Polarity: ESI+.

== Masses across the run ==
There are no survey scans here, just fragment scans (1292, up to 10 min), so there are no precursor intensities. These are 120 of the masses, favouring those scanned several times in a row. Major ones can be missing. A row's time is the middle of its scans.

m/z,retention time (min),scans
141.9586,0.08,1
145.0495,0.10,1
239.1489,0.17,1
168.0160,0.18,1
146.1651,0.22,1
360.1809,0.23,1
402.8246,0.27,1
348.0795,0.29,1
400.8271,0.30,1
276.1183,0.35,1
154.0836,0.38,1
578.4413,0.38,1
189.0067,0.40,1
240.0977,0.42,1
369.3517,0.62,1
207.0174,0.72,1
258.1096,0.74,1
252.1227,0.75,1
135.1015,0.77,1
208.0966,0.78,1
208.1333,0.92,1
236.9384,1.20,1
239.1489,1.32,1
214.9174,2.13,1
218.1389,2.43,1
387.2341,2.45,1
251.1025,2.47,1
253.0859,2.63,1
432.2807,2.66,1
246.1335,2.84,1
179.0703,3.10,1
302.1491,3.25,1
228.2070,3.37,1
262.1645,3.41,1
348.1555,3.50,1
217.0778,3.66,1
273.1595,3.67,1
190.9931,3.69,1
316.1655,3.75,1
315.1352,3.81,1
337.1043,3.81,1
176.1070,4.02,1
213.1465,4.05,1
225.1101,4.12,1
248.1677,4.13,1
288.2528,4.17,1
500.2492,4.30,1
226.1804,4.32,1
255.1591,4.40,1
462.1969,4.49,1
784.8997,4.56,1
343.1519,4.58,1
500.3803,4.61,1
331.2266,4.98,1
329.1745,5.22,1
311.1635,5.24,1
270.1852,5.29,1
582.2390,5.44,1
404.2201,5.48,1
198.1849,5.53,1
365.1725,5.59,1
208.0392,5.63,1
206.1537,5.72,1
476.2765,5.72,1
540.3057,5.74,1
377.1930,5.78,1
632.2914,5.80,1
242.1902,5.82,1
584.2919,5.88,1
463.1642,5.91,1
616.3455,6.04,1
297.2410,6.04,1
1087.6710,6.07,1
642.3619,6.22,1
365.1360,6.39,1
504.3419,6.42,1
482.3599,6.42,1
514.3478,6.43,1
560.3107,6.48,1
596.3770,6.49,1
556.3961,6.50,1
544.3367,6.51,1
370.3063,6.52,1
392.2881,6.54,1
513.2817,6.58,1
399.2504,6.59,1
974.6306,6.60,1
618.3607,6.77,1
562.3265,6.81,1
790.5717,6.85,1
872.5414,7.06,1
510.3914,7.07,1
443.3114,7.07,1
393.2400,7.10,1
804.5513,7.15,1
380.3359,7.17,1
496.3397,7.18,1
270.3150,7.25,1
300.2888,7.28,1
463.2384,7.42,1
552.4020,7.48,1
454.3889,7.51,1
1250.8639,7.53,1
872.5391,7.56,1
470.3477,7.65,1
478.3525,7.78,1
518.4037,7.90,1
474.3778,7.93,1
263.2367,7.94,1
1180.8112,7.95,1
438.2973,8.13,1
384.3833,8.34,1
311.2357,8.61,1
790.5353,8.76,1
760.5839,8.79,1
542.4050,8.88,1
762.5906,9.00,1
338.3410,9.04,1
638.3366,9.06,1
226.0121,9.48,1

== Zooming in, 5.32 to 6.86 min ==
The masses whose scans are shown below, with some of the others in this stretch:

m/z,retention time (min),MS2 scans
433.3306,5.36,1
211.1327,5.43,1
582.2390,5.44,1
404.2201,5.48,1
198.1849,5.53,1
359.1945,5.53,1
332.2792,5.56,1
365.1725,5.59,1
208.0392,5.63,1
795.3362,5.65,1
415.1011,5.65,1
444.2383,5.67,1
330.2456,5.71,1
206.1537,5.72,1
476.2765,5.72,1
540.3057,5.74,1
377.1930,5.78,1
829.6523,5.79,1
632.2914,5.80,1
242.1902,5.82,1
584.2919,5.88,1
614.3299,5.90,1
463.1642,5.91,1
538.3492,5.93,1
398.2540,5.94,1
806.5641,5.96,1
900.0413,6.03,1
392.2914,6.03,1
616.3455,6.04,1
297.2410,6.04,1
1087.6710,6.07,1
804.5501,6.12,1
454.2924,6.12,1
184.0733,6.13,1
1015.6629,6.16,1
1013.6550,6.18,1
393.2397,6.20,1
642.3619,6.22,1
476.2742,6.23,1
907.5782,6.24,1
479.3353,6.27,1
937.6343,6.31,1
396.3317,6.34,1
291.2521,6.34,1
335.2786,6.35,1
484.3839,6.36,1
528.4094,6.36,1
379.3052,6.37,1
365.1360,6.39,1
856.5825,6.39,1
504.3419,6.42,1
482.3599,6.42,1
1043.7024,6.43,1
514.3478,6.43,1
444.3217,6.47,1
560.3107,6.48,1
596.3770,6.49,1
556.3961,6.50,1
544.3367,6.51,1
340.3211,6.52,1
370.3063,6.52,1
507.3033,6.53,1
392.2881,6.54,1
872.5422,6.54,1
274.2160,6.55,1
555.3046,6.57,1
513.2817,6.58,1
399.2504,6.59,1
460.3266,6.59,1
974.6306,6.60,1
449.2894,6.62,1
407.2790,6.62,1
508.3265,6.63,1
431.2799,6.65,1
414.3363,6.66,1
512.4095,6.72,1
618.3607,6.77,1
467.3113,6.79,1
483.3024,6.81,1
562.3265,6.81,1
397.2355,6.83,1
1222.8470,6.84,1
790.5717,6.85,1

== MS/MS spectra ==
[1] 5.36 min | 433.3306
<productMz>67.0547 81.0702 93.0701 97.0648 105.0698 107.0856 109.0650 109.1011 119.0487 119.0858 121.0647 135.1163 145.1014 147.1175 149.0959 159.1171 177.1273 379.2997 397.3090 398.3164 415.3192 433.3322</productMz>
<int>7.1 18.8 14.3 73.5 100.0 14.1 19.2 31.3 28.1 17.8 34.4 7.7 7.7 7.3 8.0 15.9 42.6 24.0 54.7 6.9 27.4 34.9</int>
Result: The ion is C27H45O4+. Class: Steroids and steroid derivatives.
Peak assignments:
  m/z 433.3322 precursor
  m/z 415.3192 C27H43O3+
  m/z 397.3090 C27H41O2+
  m/z 379.2997 C27H39O+
  m/z 177.1273 C12H17O+
  m/z 159.1171 C12H15+
  m/z 149.0959 C10H13O+
  m/z 147.1175 C11H15+
  m/z 145.1014 C11H13+
  m/z 135.1163 C10H15+
  m/z 121.0647 C8H9O+
  m/z 119.0858 C9H11+
  m/z 119.0487 C8H7O+
  m/z 109.1011 C8H13+
  m/z 109.0650 C7H9O+
  m/z 107.0856 C8H11+
  m/z 105.0698 C8H9+
  m/z 97.0648 C6H9O+
  m/z 93.0701 C7H9+
  m/z 81.0702 C6H9+
  m/z 67.0547 C5H7+

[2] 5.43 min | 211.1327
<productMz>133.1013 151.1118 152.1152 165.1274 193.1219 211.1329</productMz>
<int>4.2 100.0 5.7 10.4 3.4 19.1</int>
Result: Ion C12H19O3+, likely [M+H]+ of C12H18O3; structure open.
Peak assignments:
  m/z 211.1329 precursor
  m/z 165.1274 C11H17O+
  m/z 151.1118 C10H15O+
  m/z 133.1013 C10H13+
Structure candidates for C12H18O3 [M+H]+, most likely first:
  Jasmonic acid, CCC=CCC1C(=O)CCC1CC(=O)O, p=0.21
  CCCc1oc(CCC(=O)O)c(C)c1C (in silico), p=0.09
  none of these, p=0.70

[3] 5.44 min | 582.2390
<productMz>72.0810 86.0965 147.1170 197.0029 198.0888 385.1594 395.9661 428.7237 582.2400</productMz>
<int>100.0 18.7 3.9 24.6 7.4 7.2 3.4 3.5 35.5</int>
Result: Ranked ion formulas (unconfirmed): C32H37N3NaO4S+, score 0.08. Fragments with one fitting formula: 86.0965 C5H12N+, 72.0810 C4H10N+. Often a marker: 86.0965 (leucine or isoleucine immonium); isomers are possible.

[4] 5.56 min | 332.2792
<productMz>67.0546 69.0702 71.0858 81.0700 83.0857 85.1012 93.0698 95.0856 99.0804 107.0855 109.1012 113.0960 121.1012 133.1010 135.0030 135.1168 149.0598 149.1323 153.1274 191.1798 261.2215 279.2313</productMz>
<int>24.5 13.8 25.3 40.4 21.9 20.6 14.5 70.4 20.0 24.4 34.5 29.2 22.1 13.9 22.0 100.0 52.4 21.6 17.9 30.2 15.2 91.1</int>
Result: Ion C18H38NO4+, likely [M+NH4]+ of C18H34O4; structure open.
Peak assignments:
  m/z 279.2313 C18H31O2+
  m/z 261.2215 C18H29O+
  m/z 153.1274 C10H17O+
  m/z 149.1323 C11H17+
  m/z 135.1168 C10H15+
  m/z 133.1010 C10H13+
  m/z 121.1012 C9H13+
  m/z 113.0960 C7H13O+
  m/z 109.1012 C8H13+
  m/z 107.0855 C8H11+
  m/z 99.0804 C6H11O+
  m/z 95.0856 C7H11+
  m/z 93.0698 C7H9+
  m/z 85.1012 C6H13+
  m/z 83.0857 C6H11+
  m/z 81.0700 C6H9+
  m/z 71.0858 C5H11+
  m/z 69.0702 C5H9+
  m/z 67.0546 C5H7+

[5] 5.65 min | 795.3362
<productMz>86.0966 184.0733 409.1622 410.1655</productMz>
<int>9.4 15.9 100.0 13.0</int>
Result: Best ion formula, uncertain: C44H52NaO12+. Another ion of the same compound would help confirm this.
Peak assignments:
  m/z 409.1622 C22H26NaO6+

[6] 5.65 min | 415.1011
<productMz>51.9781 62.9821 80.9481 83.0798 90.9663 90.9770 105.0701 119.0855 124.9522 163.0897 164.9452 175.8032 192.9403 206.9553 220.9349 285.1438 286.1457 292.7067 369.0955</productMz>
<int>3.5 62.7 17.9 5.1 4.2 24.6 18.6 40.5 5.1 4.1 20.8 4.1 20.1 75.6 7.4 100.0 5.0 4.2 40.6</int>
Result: Precursor loses CH2O2 to 369.0955. Fragments with one fitting formula: 119.0855 C9H11+, 105.0701 C8H9+.

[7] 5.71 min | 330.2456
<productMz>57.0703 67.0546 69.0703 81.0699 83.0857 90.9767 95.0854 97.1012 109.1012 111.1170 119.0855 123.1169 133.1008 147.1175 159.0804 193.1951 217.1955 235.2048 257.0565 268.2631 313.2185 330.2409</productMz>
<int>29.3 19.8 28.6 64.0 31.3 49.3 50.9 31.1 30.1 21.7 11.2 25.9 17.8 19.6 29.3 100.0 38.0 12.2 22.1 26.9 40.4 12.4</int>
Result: Formula only (level 4): C18H35NO2S, [M+H]+.
Peak assignments:
  m/z 313.2185 C18H33O2S+
  m/z 268.2631 C17H34NO+
  m/z 235.2048 C16H27O+
  m/z 217.1955 C16H25+
  m/z 193.1951 C14H25+
  m/z 147.1175 C11H15+
  m/z 133.1008 C10H13+
  m/z 123.1169 C9H15+
  m/z 119.0855 C9H11+
  m/z 111.1170 C8H15+
  m/z 109.1012 C8H13+
  m/z 97.1012 C7H13+
  m/z 95.0854 C7H11+
  m/z 83.0857 C6H11+
  m/z 81.0699 C6H9+
  m/z 69.0703 C5H9+
  m/z 67.0546 C5H7+
  m/z 57.0703 C4H9+

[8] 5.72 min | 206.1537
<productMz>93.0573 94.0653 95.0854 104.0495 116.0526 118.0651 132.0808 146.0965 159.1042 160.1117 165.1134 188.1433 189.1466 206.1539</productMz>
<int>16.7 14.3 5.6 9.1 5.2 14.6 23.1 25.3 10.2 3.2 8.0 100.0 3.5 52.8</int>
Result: Ion C13H20NO+, likely [M+H]+ of C13H19NO; structure open.
Peak assignments:
  m/z 206.1539 precursor
  m/z 188.1433 C13H18N+
  m/z 159.1042 C11H13N+•
  m/z 146.0965 C10H12N+
  m/z 132.0808 C9H10N+
  m/z 118.0651 C8H8N+
  m/z 104.0495 C7H6N+
  m/z 95.0854 C7H11+
  m/z 94.0653 C6H8N+
  m/z 93.0573 C6H7N+•

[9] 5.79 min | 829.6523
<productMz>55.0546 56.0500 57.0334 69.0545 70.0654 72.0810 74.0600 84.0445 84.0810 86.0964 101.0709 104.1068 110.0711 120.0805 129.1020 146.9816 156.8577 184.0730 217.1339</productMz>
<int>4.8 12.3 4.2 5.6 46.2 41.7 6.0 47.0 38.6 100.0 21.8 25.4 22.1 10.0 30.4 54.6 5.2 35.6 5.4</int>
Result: Fragments with one fitting formula: 120.0805 C8H10N+, 110.0711 C5H8N3+, 104.1068 C5H14NO+, 101.0709 C4H9N2O+, 86.0964 C5H12N+, 84.0810 C5H10N+, 84.0445 C4H6NO+, 74.0600 C3H8NO+, 72.0810 C4H10N+, 70.0654 C4H8N+, 56.0500 C3H6N+. Often a marker: 110.0711 (histidine immonium), 104.1068 (choline), 84.0810 (lysine or pipecolate immonium); isomers are possible.

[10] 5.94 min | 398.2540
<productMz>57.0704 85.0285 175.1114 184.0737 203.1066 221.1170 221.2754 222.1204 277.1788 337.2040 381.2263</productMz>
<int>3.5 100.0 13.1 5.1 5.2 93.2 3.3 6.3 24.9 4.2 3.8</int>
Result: Ranked ion formulas (unconfirmed): C21H36NO6+, score 0.86. Assuming C21H36NO6+: fragments: 277.1788 C17H25O3+, 221.1170 C13H17O3+, 203.1066 C13H15O2+, 175.1114 C12H15O+, 85.0285 C4H5O2+.

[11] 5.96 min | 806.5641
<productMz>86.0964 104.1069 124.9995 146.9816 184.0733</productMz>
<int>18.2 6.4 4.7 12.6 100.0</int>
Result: Best ion formula, uncertain: C46H81NO8P+. Another ion of the same compound would help confirm this.
Peak assignments:
  m/z 184.0733 C5H15NO4P+
  m/z 124.9995 C2H6O4P+
  m/z 104.1069 C5H14NO+
  m/z 86.0964 C5H12N+

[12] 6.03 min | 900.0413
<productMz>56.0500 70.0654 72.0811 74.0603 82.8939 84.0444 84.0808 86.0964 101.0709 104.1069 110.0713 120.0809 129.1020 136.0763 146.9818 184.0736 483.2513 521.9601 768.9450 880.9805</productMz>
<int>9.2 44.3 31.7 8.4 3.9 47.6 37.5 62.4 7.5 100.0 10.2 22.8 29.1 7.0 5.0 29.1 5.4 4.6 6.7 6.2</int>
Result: Fragments with one fitting formula: 136.0763 C8H10NO+, 120.0809 C8H10N+, 110.0713 C5H8N3+, 104.1069 C5H14NO+, 101.0709 C4H9N2O+, 86.0964 C5H12N+, 84.0808 C5H10N+, 84.0444 C4H6NO+, 74.0603 C3H8NO+, 72.0811 C4H10N+, 70.0654 C4H8N+, 56.0500 C3H6N+. Often a marker: 120.0809 (phenylalanine immonium), 104.1069 (choline), 84.0808 (lysine or pipecolate immonium); isomers are possible.

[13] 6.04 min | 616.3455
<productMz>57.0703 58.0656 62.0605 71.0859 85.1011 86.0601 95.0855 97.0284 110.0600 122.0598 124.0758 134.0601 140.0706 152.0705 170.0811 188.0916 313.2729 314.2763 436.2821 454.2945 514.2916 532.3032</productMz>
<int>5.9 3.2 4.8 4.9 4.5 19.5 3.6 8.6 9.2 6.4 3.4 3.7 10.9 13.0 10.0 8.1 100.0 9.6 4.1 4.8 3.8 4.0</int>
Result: Ion C27H55NO12P+, likely [M+H]+ of C27H54NO12P; structure open. Class: Glycerophospholipids.
Peak assignments:
  m/z 454.2945 C21H45NO7P+
  m/z 436.2821 C21H43NO6P+
  m/z 313.2729 C19H37O3+
  m/z 188.0916 C8H14NO4+
  m/z 170.0811 C8H12NO3+
  m/z 152.0705 C8H10NO2+
  m/z 140.0706 C7H10NO2+
  m/z 122.0598 C7H8NO+
  m/z 110.0600 C6H8NO+
  m/z 97.0284 C5H5O2+
  m/z 86.0601 C4H8NO+
  m/z 85.1011 C6H13+
  m/z 71.0859 C5H11+
  m/z 62.0605 C2H8NO+
  m/z 57.0703 C4H9+

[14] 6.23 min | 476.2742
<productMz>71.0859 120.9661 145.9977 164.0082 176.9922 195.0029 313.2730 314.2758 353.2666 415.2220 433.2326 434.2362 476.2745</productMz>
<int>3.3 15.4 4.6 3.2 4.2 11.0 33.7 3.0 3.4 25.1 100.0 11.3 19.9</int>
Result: [M+Na]+ of LPE 16:0, C21H44NO7P; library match, given at the level the spectrum supports. The spectrum gives chain length, not branching or attachment site.
Peak assignments:
  m/z 476.2745 precursor
  m/z 433.2326 C19H39NaO7P+
  m/z 415.2220 C19H37NaO6P+
  m/z 353.2666 C19H38NaO4+
  m/z 313.2730 C19H37O3+
  m/z 195.0029 C3H9NaO6P+
  m/z 176.9922 C3H7NaO5P+
  m/z 164.0082 C2H8NNaO4P+
  m/z 145.9977 C2H6NNaO3P+
  m/z 71.0859 C5H11+

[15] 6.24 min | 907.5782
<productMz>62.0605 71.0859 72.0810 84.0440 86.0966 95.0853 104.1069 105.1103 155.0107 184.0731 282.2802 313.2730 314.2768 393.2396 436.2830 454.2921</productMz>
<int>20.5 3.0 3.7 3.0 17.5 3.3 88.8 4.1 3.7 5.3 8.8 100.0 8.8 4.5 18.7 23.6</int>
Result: Comes out with scan 14, and together they fit one molecule, C21H44NO7P, as [M+Na]+ there and [2M+H]+ here. That would make the ion C42H89N2O14P2+.
Peak assignments:
  m/z 454.2921 C21H45NO7P+
  m/z 313.2730 C19H37O3+
  m/z 282.2802 C18H36NO+
  m/z 184.0731 C5H15NO4P+
  m/z 104.1069 C5H14NO+
  m/z 86.0966 C5H12N+
  m/z 62.0605 C2H8NO+

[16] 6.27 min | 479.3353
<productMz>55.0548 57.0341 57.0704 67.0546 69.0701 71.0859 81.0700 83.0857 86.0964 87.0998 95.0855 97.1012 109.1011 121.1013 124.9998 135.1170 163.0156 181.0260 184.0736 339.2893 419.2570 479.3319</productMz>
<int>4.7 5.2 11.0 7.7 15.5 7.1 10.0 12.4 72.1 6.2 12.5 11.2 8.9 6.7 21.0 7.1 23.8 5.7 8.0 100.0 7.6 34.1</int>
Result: Fragments with one fitting formula: 135.1170 C10H15+, 121.1013 C9H13+, 109.1011 C8H13+, 97.1012 C7H13+, 95.0855 C7H11+, 86.0964 C5H12N+, 83.0857 C6H11+, 81.0700 C6H9+, 71.0859 C5H11+, 69.0701 C5H9+, 67.0546 C5H7+, 57.0704 C4H9+, 57.0341 C3H5O+.

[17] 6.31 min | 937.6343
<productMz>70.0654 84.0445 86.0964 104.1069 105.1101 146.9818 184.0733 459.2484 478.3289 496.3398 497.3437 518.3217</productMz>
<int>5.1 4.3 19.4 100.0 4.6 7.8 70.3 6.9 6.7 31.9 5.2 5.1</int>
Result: Fragments with one fitting formula: 104.1069 C5H14NO+, 86.0964 C5H12N+, 70.0654 C4H8N+. Often a marker: 104.1069 (choline); isomers are possible.

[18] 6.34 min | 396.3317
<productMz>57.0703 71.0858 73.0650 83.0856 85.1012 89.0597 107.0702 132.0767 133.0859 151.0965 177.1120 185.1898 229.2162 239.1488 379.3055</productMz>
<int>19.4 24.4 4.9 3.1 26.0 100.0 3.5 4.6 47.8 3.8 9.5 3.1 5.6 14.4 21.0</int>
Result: Tentatively 2-[2-[2-[2-(2-decoxyethoxy)ethoxy]ethoxy]ethoxy]ethanol, CCCCCCCCCCOCCOCCOCCOCCOCCO or a related isomer (C20H42O6, [M+NH4]+). Class: Organooxygen compounds.
Peak assignments:
  m/z 379.3055 C20H43O6+
  m/z 239.1488 C10H23O6+
  m/z 177.1120 C8H17O4+
  m/z 133.0859 C6H13O3+
  m/z 89.0597 C4H9O2+
  m/z 85.1012 C6H13+
  m/z 73.0650 C4H9O+
  m/z 71.0858 C5H11+
  m/z 57.0703 C4H9+

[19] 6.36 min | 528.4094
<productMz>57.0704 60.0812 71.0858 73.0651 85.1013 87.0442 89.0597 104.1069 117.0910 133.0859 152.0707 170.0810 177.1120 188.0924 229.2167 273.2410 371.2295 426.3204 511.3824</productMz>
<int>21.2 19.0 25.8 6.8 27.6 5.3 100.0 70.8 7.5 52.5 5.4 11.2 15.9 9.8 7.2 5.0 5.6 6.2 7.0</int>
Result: The ion is C26H58NO9+. Class: Organooxygen compounds.
Peak assignments:
  m/z 511.3824 C26H55O9+
  m/z 426.3204 C24H44NO5+
  m/z 229.2167 C14H29O2+
  m/z 188.0924 C8H14NO4+
  m/z 177.1120 C8H17O4+
  m/z 170.0810 C8H12NO3+
  m/z 152.0707 C8H10NO2+
  m/z 133.0859 C6H13O3+
  m/z 117.0910 C6H13O2+
  m/z 89.0597 C4H9O2+
  m/z 87.0442 C4H7O2+
  m/z 85.1013 C6H13+
  m/z 73.0651 C4H9O+
  m/z 71.0858 C5H11+
  m/z 57.0704 C4H9+

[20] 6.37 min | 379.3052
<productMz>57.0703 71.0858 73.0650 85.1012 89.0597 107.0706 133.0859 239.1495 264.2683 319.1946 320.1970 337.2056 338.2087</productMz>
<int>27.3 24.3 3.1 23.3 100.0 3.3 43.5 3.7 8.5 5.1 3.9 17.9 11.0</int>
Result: Comes out with scan 18, and together they fit one molecule, C20H42O6, as [M+NH4]+ there and [M+H]+ here. So this ion is probably C20H43O6+.
Peak assignments:
  m/z 133.0859 C6H13O3+
  m/z 89.0597 C4H9O2+
  m/z 85.1012 C6H13+
  m/z 71.0858 C5H11+
  m/z 57.0703 C4H9+

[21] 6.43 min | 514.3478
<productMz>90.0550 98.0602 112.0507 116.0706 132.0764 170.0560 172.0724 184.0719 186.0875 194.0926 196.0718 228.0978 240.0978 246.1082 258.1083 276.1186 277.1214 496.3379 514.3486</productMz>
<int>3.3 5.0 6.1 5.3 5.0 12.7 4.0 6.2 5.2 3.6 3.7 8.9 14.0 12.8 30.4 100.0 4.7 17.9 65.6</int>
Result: Ion C26H48N3O7+, likely [M+H]+ of C26H47N3O7; structure open. Class: Carboxylic acids and derivatives.
Peak assignments:
  m/z 514.3486 precursor
  m/z 496.3379 C26H46N3O6+
  m/z 276.1186 C10H18N3O6+
  m/z 258.1083 C10H16N3O5+
  m/z 246.1082 C9H16N3O5+
  m/z 240.0978 C10H14N3O4+
  m/z 228.0978 C9H14N3O4+
  m/z 186.0875 C7H12N3O3+
  m/z 184.0719 C7H10N3O3+
  m/z 172.0724 C6H10N3O3+
  m/z 170.0560 C6H8N3O3+
  m/z 132.0764 C4H10N3O2+
  m/z 116.0706 C5H10NO2+
  m/z 112.0507 C4H6N3O+
  m/z 98.0602 C5H8NO+

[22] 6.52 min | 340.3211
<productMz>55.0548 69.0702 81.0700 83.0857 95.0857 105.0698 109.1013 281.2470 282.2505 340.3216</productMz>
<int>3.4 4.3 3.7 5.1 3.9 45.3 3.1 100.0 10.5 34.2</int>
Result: Probably FA 16:1 ester of choline, C21H42NO2, as [M]+.
Peak assignments:
  m/z 340.3216 precursor
  m/z 281.2470 C18H33O2+
  m/z 105.0698 C8H9+
  m/z 83.0857 C6H11+
  m/z 69.0702 C5H9+

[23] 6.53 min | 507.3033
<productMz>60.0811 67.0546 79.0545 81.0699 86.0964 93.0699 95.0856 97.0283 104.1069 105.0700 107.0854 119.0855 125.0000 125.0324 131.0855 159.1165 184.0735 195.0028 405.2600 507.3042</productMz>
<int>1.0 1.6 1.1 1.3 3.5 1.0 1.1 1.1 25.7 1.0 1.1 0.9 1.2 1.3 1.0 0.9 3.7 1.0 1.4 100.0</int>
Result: Fragments with one fitting formula: 104.1069 C5H14NO+, 86.0964 C5H12N+, 67.0546 C5H7+. Often a marker: 104.1069 (choline); isomers are possible.

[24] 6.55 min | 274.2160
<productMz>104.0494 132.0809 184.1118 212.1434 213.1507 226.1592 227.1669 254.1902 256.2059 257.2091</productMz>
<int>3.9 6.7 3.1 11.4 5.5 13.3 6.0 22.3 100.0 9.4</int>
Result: Best ion formula, uncertain: C18H28NO+.
Peak assignments:
  m/z 256.2059 C18H26N+
  m/z 226.1592 C16H20N+
  m/z 212.1434 C15H18N+
  m/z 132.0809 C9H10N+

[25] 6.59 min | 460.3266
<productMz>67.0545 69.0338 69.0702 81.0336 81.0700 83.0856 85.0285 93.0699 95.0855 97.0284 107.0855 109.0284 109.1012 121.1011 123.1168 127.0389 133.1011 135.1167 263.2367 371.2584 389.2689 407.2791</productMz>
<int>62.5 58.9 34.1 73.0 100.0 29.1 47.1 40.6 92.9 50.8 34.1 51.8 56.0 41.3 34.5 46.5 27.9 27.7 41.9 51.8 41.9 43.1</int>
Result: A weak lead: FA 18:2 ester of glucose, C24H42O7, [M+NH4]+.
Peak assignments:
  m/z 407.2791 C24H39O5+
  m/z 389.2689 C24H37O4+
  m/z 371.2584 C24H35O3+
  m/z 263.2367 C18H31O+
  m/z 135.1167 C10H15+
  m/z 133.1011 C10H13+
  m/z 127.0389 C6H7O3+
  m/z 123.1168 C9H15+
  m/z 121.1011 C9H13+
  m/z 109.1012 C8H13+
  m/z 109.0284 C6H5O2+
  m/z 107.0855 C8H11+
  m/z 97.0284 C5H5O2+
  m/z 95.0855 C7H11+
  m/z 93.0699 C7H9+
  m/z 85.0285 C4H5O2+
  m/z 83.0856 C6H11+
  m/z 81.0700 C6H9+
  m/z 81.0336 C5H5O+
  m/z 69.0702 C5H9+
  m/z 69.0338 C4H5O+
  m/z 67.0545 C5H7+

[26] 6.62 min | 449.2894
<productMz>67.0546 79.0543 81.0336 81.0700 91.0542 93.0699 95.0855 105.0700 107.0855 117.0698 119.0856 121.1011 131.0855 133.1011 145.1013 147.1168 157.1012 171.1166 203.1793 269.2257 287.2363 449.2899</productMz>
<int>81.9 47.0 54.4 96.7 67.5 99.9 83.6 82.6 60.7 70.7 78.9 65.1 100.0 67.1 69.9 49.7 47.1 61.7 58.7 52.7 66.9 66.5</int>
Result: The ion is C26H41O6+.
Peak assignments:
  m/z 449.2899 precursor
  m/z 287.2363 C20H31O+
  m/z 269.2257 C20H29+
  m/z 203.1793 C15H23+
  m/z 171.1166 C13H15+
  m/z 157.1012 C12H13+
  m/z 147.1168 C11H15+
  m/z 145.1013 C11H13+
  m/z 133.1011 C10H13+
  m/z 131.0855 C10H11+
  m/z 121.1011 C9H13+
  m/z 119.0856 C9H11+
  m/z 117.0698 C9H9+
  m/z 107.0855 C8H11+
  m/z 105.0700 C8H9+
  m/z 95.0855 C7H11+
  m/z 93.0699 C7H9+
  m/z 91.0542 C7H7+
  m/z 81.0700 C6H9+
  m/z 81.0336 C5H5O+
  m/z 79.0543 C6H7+
  m/z 67.0546 C5H7+

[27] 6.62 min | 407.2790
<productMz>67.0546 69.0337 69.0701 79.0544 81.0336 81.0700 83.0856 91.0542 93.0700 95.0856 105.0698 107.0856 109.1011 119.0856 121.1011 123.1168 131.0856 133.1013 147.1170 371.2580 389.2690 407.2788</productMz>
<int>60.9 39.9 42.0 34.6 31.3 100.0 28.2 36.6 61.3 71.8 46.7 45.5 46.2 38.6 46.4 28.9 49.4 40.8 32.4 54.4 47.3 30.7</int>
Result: Elutes with scan 25, and the two masses fit one molecule, C24H42O7, as [M+NH4]+ there and [M+H-2H2O]+ here. So this ion is probably C24H39O5+.
Peak assignments:
  m/z 407.2788 precursor
  m/z 389.2690 C24H37O4+
  m/z 371.2580 C24H35O3+
  m/z 147.1170 C11H15+
  m/z 133.1013 C10H13+
  m/z 131.0856 C10H11+
  m/z 123.1168 C9H15+
  m/z 121.1011 C9H13+
  m/z 119.0856 C9H11+
  m/z 109.1011 C8H13+
  m/z 107.0856 C8H11+
  m/z 105.0698 C8H9+
  m/z 95.0856 C7H11+
  m/z 93.0700 C7H9+
  m/z 91.0542 C7H7+
  m/z 83.0856 C6H11+
  m/z 81.0700 C6H9+
  m/z 81.0336 C5H5O+
  m/z 79.0544 C6H7+
  m/z 69.0701 C5H9+
  m/z 69.0337 C4H5O+
  m/z 67.0546 C5H7+

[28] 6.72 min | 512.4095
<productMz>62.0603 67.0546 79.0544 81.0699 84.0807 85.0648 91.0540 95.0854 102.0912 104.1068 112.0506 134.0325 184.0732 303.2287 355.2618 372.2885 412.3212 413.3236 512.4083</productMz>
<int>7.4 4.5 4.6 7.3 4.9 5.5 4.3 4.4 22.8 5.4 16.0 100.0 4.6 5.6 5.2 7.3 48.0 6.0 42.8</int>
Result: Fragments with one fitting formula: 112.0506 C4H6N3O+, 104.1068 C5H14NO+, 102.0912 C5H12NO+, 85.0648 C5H9O+, 81.0699 C6H9+, 62.0603 C2H8NO+.

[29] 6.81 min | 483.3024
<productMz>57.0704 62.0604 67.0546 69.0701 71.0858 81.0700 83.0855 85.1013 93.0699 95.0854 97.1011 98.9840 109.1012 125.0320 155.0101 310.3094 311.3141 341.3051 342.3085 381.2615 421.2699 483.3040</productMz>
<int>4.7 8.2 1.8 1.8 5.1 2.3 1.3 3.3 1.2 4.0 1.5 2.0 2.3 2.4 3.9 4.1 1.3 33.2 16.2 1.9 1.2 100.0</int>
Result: Fragments with one fitting formula: 109.1012 C8H13+, 95.0854 C7H11+, 85.1013 C6H13+, 81.0700 C6H9+, 71.0858 C5H11+, 69.0701 C5H9+, 67.0546 C5H7+, 62.0604 C2H8NO+, 57.0704 C4H9+.

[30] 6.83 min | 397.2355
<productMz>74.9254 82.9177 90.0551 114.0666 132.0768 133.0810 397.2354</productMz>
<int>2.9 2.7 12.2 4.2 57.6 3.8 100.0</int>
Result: Best ion formula, uncertain: C23H34NaO4+. Another ion of the same compound would help confirm this.

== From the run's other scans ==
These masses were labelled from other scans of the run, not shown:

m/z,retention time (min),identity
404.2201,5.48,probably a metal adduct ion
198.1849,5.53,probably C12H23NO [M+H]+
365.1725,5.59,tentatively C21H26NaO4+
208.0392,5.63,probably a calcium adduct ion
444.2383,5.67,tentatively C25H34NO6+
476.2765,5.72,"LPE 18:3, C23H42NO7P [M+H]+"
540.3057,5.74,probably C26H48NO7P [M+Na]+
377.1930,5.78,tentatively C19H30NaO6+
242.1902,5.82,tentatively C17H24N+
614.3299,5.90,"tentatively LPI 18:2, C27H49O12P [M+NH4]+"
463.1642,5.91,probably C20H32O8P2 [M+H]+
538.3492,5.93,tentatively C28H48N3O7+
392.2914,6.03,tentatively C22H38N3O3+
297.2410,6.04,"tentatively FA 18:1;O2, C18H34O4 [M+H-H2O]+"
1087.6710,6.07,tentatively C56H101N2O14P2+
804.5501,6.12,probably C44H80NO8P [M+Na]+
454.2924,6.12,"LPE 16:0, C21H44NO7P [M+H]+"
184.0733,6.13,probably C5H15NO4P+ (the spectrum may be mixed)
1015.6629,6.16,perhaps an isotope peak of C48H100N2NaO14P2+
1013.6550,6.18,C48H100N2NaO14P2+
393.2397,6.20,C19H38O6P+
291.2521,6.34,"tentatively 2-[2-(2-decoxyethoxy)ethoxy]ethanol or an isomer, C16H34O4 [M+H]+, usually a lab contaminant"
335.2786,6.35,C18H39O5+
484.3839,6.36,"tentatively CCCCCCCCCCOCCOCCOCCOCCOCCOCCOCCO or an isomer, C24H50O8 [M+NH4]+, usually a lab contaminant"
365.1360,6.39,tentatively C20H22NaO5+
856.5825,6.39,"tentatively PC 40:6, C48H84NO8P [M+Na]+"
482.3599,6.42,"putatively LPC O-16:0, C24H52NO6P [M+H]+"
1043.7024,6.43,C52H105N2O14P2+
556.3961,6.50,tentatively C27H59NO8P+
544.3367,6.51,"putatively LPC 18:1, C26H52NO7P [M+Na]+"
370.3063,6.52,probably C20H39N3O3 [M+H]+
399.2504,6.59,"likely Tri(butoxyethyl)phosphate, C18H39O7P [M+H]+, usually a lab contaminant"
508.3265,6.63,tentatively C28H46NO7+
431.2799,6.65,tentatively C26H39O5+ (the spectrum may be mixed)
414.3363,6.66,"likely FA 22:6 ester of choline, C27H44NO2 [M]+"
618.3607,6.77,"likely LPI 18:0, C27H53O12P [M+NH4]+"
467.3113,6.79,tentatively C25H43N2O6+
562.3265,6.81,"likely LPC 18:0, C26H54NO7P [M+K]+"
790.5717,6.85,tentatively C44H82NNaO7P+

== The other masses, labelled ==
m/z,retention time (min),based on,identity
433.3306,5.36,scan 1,C27H45O4+
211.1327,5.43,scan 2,probably C12H18O3 [M+H]+
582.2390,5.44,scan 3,no label
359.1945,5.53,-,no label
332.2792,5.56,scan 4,probably C18H34O4 [M+NH4]+
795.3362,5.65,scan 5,tentatively C44H52NaO12+
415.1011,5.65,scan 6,no label
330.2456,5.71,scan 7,probably C18H35NO2S [M+H]+
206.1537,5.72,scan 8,probably C13H19NO [M+H]+
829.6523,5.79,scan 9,no label
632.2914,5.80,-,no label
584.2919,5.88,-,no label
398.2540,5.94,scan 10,no label
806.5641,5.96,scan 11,tentatively C46H81NO8P+
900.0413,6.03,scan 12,no label
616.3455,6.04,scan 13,probably C27H54NO12P [M+H]+
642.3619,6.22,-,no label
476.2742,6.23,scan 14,"putatively LPE 16:0, C21H44NO7P [M+Na]+"
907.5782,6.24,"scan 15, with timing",probably [2M+H]+ of the molecule that gives 476.2742 (putatively LPE 16:0)
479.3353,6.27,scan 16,no label
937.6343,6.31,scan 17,no label
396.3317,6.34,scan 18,"tentatively 2-[2-[2-[2-(2-decoxyethoxy)ethoxy]ethoxy]ethoxy]ethanol or an isomer, C20H42O6 [M+NH4]+, usually a lab contaminant"
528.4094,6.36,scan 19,"C26H58NO9+, in a PEG-type series, so probably a contaminant"
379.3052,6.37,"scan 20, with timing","probably [M+H]+ of the molecule that gives 396.3317 (C20H42O6), usually a lab contaminant"
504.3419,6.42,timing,probably [M+Na]+ of the molecule that gives 482.3599 (putatively LPC O-16:0)
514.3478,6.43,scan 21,probably C26H47N3O7 [M+H]+
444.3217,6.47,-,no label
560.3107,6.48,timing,probably [M+K]+ of the molecule that gives 544.3367 (putatively LPC 18:1)
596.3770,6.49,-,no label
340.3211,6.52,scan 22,"likely FA 16:1 ester of choline, C21H42NO2 [M]+"
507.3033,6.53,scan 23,no label
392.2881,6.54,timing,probably [M+Na]+ of the molecule that gives 370.3063 (C20H39N3O3)
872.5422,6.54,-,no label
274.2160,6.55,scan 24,tentatively C18H28NO+
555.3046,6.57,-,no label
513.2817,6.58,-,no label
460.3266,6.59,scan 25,"tentatively FA 18:2 ester of glucose, C24H42O7 [M+NH4]+"
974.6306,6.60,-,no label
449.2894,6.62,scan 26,C26H41O6+
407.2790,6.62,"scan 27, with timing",probably [M+H-2H2O]+ of the molecule that gives 460.3266 (tentatively FA 18:2 ester of glucose)
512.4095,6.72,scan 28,no label
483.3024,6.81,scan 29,no label
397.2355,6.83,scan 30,tentatively C23H34NaO4+
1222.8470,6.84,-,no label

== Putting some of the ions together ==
- At 6.23 min, 2 masses probably come from one molecule, putatively LPE 16:0 (C21H44NO7P): 476.2742 [M+Na]+ and 907.5782 [2M+H]+.
- At 6.34 min, 2 masses probably come from one molecule, tentatively 2-[2-[2-[2-(2-decoxyethoxy)ethoxy]ethoxy]ethoxy]ethanol or an isomer (C20H42O6), usually a lab contaminant: 396.3317 [M+NH4]+ and 379.3052 [M+H]+.
- At 6.42 min, 2 masses probably come from one molecule, putatively LPC O-16:0 (C24H52NO6P): 482.3599 [M+H]+ and 504.3419 [M+Na]+.
- At 6.51 min, 2 masses probably come from one molecule, putatively LPC 18:1 (C26H52NO7P): 544.3367 [M+Na]+ and 560.3107 [M+K]+.
- At 6.52 min, 2 masses probably come from one molecule, C20H39N3O3: 370.3063 [M+H]+ and 392.2881 [M+Na]+.
- At 6.59 min, 2 masses probably come from one molecule, tentatively FA 18:2 ester of glucose (C24H42O7): 460.3266 [M+NH4]+ and 407.2790 [M+H-2H2O]+.